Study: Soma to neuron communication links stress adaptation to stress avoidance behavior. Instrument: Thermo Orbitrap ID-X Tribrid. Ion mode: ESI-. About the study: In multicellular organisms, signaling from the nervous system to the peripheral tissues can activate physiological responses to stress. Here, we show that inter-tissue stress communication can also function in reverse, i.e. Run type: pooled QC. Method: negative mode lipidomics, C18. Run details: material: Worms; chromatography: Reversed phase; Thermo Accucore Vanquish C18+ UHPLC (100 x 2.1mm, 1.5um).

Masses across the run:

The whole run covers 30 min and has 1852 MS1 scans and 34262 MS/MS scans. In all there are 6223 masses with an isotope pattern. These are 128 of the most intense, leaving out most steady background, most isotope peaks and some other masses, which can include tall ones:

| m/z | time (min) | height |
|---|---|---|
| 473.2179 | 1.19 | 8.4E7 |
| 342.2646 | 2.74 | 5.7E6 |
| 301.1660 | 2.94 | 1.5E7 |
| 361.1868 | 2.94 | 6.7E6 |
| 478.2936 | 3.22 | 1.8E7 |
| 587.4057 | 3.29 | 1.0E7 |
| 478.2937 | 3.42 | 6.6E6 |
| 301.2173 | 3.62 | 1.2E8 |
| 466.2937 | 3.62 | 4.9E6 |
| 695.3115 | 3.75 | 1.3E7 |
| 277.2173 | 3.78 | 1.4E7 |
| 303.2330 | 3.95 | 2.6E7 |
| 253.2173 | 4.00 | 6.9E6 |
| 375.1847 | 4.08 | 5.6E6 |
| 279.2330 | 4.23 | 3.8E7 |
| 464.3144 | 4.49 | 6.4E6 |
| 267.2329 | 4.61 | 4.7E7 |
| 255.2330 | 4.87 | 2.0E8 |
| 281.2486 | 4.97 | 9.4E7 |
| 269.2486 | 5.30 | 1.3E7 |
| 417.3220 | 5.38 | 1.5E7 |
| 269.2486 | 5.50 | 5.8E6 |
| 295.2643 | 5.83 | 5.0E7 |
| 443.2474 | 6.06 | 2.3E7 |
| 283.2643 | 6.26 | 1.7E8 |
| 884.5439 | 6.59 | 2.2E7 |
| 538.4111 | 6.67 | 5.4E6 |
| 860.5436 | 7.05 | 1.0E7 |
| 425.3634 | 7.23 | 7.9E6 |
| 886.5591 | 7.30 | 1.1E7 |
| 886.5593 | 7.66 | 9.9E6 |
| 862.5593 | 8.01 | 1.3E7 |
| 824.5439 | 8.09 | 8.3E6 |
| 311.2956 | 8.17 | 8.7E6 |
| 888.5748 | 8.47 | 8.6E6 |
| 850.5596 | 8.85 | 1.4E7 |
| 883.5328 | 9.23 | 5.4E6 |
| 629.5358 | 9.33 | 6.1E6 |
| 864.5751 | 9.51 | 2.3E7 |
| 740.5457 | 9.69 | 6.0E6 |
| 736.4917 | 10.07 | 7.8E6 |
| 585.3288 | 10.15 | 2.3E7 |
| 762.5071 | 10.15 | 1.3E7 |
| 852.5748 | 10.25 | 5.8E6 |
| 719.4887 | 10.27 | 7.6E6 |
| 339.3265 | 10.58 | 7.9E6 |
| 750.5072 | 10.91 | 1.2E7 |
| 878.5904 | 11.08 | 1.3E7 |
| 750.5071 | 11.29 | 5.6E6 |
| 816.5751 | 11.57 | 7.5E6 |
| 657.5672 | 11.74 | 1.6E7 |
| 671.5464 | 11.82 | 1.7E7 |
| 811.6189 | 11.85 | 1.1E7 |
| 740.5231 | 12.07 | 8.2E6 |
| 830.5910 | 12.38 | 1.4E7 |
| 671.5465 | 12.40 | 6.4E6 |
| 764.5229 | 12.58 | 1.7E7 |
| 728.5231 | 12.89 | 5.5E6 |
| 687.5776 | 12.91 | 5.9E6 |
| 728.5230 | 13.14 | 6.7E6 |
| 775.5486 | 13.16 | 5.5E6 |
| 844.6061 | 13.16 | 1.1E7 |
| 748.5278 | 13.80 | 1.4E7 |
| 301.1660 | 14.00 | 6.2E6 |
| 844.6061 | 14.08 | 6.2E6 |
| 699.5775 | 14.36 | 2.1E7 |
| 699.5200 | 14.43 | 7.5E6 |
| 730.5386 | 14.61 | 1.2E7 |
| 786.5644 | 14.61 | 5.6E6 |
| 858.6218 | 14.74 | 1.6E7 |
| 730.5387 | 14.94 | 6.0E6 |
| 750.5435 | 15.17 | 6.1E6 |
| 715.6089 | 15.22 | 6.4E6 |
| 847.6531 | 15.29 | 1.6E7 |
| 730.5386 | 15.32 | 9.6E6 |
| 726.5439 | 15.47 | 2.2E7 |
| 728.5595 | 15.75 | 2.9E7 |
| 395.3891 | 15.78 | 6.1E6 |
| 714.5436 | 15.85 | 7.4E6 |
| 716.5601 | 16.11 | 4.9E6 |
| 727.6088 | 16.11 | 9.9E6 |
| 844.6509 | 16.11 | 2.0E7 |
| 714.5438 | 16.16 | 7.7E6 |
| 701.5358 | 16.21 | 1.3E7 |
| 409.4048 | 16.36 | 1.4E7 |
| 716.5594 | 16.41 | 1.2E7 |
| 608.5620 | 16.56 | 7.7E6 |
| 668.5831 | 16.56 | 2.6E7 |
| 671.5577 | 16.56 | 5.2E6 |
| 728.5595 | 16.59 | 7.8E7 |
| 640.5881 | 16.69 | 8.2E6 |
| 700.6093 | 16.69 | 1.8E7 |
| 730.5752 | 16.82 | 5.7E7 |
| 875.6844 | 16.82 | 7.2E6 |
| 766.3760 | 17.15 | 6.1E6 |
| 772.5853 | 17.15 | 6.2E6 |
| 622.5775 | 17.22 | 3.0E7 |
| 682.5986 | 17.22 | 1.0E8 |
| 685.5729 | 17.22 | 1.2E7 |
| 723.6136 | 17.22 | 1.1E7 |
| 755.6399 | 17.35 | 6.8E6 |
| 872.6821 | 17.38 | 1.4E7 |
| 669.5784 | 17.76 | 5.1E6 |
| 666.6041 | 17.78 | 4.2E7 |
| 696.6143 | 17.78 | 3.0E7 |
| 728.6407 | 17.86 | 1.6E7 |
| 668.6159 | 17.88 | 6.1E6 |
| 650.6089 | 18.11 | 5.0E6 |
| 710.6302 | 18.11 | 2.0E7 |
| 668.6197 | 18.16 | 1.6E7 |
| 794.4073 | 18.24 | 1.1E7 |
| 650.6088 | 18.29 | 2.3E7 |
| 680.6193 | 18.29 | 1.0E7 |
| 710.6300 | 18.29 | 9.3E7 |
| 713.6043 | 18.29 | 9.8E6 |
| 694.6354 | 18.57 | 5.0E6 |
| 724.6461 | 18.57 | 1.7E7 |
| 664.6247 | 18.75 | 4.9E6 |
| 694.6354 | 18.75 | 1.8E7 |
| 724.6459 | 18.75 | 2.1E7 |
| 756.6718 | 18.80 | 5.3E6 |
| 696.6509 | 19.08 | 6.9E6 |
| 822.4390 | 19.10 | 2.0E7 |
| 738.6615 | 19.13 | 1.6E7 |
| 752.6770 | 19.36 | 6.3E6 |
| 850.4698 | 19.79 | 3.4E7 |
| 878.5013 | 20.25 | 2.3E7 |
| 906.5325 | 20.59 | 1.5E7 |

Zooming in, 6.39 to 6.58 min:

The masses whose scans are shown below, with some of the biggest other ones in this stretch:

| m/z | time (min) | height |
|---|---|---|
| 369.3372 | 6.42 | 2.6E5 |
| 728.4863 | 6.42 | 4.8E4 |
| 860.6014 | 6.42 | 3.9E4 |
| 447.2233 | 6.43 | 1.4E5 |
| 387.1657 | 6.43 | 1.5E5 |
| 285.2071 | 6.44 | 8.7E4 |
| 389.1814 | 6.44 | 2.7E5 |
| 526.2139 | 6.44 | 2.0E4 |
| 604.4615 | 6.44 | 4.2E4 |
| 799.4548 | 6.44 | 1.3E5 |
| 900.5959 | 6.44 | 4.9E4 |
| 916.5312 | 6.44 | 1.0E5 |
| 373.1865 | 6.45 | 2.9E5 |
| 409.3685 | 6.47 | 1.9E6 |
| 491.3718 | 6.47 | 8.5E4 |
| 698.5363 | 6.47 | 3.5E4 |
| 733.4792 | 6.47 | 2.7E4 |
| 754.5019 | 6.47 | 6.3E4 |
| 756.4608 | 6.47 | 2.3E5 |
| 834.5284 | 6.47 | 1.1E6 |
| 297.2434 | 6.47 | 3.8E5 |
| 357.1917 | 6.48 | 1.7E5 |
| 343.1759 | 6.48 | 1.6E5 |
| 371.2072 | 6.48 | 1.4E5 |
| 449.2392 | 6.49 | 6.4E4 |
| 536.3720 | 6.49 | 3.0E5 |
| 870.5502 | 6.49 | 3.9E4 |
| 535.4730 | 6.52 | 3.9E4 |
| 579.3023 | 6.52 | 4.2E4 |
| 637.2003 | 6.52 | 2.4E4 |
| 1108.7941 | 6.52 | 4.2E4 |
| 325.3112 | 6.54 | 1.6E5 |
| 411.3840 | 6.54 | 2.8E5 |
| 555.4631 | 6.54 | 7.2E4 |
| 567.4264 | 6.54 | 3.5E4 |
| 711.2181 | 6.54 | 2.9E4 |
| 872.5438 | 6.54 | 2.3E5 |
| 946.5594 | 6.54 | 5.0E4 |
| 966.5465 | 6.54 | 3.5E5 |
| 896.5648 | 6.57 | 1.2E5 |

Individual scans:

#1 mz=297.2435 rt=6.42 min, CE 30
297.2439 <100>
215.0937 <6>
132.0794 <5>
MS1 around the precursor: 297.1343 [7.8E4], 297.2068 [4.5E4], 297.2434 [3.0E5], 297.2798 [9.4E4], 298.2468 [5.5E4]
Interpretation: Best ion formula, uncertain: C18H33O3-. This scan alone may not settle the call.

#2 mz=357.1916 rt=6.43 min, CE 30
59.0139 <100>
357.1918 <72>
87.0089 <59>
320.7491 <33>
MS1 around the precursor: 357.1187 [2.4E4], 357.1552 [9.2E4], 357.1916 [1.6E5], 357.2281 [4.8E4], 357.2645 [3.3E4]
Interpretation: Best ion formula, uncertain: C18H29O7-. Estimated probability 0.89. The spectrum may be mixed.
Peak formulas, by exact mass: 59.0139 = C2H3O2-; 87.0089 = C3H3O3-; 357.1918 = C18H29O7- (precursor)

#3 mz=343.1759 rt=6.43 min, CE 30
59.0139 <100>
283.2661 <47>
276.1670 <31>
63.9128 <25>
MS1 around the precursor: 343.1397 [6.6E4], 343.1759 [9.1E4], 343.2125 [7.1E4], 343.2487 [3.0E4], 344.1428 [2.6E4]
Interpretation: Best ion formula, uncertain: C17H27O7-. The spectrum may be mixed.

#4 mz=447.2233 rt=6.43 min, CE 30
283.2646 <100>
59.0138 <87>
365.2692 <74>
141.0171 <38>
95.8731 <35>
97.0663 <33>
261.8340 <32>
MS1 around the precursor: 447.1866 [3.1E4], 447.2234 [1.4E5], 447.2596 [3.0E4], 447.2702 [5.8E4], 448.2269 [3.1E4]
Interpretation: Best ion formula, uncertain: C21H35O10-. This scan alone may not settle the call. Estimated probability 0.88. The spectrum may be mixed.
Peak formulas, by exact mass: 59.0138 = C2H3O2-; 97.0663 = C6H9O-

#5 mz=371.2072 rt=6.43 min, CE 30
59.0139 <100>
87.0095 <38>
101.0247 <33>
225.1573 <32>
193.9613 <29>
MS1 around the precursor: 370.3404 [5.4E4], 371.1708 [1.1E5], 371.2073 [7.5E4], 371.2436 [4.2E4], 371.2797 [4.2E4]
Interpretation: The ion is C19H31O7-. Estimated probability 0.97.
Peak formulas, by exact mass: 59.0139 = C2H3O2-; 87.0095 = C3H3O3-; 101.0247 = C4H5O3-

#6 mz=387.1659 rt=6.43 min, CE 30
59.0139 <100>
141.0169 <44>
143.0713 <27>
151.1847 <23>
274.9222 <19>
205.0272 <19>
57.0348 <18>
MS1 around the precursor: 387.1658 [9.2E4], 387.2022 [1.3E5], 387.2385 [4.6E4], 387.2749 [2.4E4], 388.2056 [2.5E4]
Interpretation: Best ion formula, uncertain: C18H27O9-. Estimated probability 0.57. The spectrum may be mixed.
Peak formulas, by exact mass: 57.0348 = C3H5O-; 59.0139 = C2H3O2-; 143.0713 = C7H11O3-

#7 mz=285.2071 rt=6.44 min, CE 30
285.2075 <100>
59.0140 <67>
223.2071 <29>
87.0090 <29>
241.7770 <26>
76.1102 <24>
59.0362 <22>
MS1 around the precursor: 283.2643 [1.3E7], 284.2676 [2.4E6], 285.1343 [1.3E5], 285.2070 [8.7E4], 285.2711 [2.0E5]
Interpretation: The ion is C16H29O4-. Estimated probability 0.99.
Peak formulas, by exact mass: 59.0140 = C2H3O2-; 87.0090 = C3H3O3-; 223.2071 = C15H27O-; 285.2075 = C16H29O4- (precursor)

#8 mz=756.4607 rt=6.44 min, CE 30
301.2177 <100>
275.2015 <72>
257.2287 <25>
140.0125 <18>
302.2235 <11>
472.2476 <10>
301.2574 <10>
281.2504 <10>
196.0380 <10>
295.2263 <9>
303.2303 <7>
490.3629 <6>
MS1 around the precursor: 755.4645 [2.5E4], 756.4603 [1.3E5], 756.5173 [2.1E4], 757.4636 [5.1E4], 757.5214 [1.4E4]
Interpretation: phosphatidylethanolamine; PE 18:4_20:5; C43H68NO8P; [M-H]-. Double-bond positions are not determined.
Peak formulas, by exact mass: 140.0125 = C2H7NO4P-; 196.0380 = C5H11NO5P-; 275.2015 = C18H27O2-; 301.2177 = C20H29O2-; 472.2476 = C23H39NO7P-

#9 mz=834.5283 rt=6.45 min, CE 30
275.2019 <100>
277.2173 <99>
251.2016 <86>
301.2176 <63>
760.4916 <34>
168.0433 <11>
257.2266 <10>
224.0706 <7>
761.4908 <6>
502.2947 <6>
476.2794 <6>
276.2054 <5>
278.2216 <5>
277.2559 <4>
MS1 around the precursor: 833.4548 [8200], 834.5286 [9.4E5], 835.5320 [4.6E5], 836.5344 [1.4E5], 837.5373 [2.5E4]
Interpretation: Lipid: PC 36:7 (C44H74NO8P, [M+CH3COO]-). Only the total of carbons and double bonds is known.
Peak formulas, by exact mass: 168.0433 = C4H11NO4P-; 251.2016 = C16H27O2-; 257.2266 = C19H29-; 275.2019 = C18H27O2-; 277.2173 = C18H29O2-; 301.2176 = C20H29O2-; 476.2794 = C23H43NO7P-; 502.2947 = C25H45NO7P-; 760.4916 = C43H71NO8P-

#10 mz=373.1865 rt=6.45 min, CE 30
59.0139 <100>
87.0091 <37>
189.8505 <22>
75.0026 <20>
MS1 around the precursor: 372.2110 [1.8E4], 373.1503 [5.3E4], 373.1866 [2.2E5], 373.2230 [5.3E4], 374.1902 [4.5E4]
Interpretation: The ion is C18H29O8-. Estimated probability 0.93.
Peak formulas, by exact mass: 59.0139 = C2H3O2-; 87.0091 = C3H3O3-

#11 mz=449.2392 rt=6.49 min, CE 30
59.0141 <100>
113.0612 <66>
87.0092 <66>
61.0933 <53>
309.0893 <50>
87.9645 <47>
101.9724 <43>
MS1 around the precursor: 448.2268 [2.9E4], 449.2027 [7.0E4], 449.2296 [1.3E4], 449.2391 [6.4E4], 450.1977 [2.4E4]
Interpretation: The ion is C21H37O10-. Another ion of the same compound would help confirm this. Estimated probability 0.94.
Peak formulas, by exact mass: 59.0141 = C2H3O2-; 87.0092 = C3H3O3-; 113.0612 = C6H9O2-

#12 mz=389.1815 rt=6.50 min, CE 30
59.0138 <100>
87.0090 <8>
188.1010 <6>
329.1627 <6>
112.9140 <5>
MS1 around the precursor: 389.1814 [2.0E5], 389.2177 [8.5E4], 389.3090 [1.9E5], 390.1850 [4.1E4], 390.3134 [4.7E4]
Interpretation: The ion is C18H29O9-. Estimated probability 0.97.
Peak formulas, by exact mass: 59.0138 = C2H3O2-; 87.0090 = C3H3O3-

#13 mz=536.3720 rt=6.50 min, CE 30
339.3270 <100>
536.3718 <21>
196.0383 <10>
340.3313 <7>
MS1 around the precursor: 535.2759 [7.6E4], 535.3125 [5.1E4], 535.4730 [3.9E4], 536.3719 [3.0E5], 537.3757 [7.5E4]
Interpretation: Fragments are those of a lysophosphatidylethanolamine. Mass fits LPE 22:0, C27H56NO7P, as [M-H]-. The spectrum gives chain length, not branching or attachment site.
Peak formulas, by exact mass: 196.0383 = C5H11NO5P-; 339.3270 = C22H43O2-; 536.3718 = C27H55NO7P- (precursor)

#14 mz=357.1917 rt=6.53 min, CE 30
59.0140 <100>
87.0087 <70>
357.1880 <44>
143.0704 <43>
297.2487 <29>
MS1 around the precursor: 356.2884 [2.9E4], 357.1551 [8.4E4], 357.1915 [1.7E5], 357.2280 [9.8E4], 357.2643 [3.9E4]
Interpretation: The ion is C18H29O7-. Estimated probability 0.98.
Peak formulas, by exact mass: 59.0140 = C2H3O2-; 87.0087 = C3H3O3-; 143.0704 = C7H11O3-; 357.1880 = C18H29O7- (precursor)

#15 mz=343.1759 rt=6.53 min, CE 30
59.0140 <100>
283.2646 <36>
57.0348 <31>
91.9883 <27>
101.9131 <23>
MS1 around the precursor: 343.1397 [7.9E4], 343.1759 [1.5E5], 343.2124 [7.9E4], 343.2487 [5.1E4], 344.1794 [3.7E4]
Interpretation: The ion is C17H27O7-. Estimated probability 0.94.
Peak formulas, by exact mass: 57.0348 = C3H5O-; 59.0140 = C2H3O2-

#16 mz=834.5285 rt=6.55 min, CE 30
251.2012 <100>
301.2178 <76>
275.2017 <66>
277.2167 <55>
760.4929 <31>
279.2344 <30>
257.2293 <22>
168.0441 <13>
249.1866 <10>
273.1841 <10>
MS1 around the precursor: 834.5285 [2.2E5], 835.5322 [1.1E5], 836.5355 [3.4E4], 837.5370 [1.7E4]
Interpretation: Lipid: PC 36:7 (C44H74NO8P, [M+CH3COO]-).
Peak formulas, by exact mass: 168.0441 = C4H11NO4P-; 249.1866 = C16H25O2-; 251.2012 = C16H27O2-; 275.2017 = C18H27O2-; 277.2167 = C18H29O2-; 301.2178 = C20H29O2-; 760.4929 = C43H71NO8P-

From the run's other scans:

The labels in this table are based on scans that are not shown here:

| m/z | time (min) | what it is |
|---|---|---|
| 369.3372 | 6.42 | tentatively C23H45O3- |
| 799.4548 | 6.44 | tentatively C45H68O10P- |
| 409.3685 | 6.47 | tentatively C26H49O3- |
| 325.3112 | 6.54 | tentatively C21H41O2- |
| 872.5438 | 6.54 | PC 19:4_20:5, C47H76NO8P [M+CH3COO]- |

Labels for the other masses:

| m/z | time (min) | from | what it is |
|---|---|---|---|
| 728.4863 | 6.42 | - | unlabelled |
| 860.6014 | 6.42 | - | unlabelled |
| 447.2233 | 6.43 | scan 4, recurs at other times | tentatively C21H35O10- (the spectrum may be mixed) (perhaps background, or a peak's tail) |
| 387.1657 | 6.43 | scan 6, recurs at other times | tentatively C18H27O9- (the spectrum may be mixed) (perhaps background, or a peak's tail) |
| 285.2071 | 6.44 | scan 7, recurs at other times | C16H29O4- (perhaps background, or a peak's tail) |
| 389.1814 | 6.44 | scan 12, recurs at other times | C18H29O9- (perhaps background, or a peak's tail) |
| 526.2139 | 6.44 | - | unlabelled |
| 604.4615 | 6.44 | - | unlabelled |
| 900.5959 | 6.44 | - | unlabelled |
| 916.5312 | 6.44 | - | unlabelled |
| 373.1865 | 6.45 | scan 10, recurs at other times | C18H29O8- (perhaps background, or a peak's tail) |
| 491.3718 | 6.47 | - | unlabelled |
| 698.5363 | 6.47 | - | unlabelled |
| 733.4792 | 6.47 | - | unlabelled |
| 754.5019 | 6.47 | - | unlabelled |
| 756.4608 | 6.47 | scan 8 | PE 18:4_20:5, C43H68NO8P [M-H]- |
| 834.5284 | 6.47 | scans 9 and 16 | PC 36:7, C44H74NO8P [M+CH3COO]- |
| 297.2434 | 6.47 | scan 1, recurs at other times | tentatively C18H33O3- (perhaps background, or a peak's tail) |
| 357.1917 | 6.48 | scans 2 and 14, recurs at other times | tentatively C18H29O7- (the spectrum may be mixed) (perhaps background, or a peak's tail) |
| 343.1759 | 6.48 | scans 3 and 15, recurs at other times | tentatively C17H27O7- (the spectrum may be mixed) (perhaps background, or a peak's tail) |
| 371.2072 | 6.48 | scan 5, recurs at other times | C19H31O7- (perhaps background, or a peak's tail) |
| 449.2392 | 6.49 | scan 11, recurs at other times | probably C21H37O10- (perhaps background, or a peak's tail) |
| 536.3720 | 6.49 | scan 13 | LPE 22:0, C27H56NO7P [M-H]- |
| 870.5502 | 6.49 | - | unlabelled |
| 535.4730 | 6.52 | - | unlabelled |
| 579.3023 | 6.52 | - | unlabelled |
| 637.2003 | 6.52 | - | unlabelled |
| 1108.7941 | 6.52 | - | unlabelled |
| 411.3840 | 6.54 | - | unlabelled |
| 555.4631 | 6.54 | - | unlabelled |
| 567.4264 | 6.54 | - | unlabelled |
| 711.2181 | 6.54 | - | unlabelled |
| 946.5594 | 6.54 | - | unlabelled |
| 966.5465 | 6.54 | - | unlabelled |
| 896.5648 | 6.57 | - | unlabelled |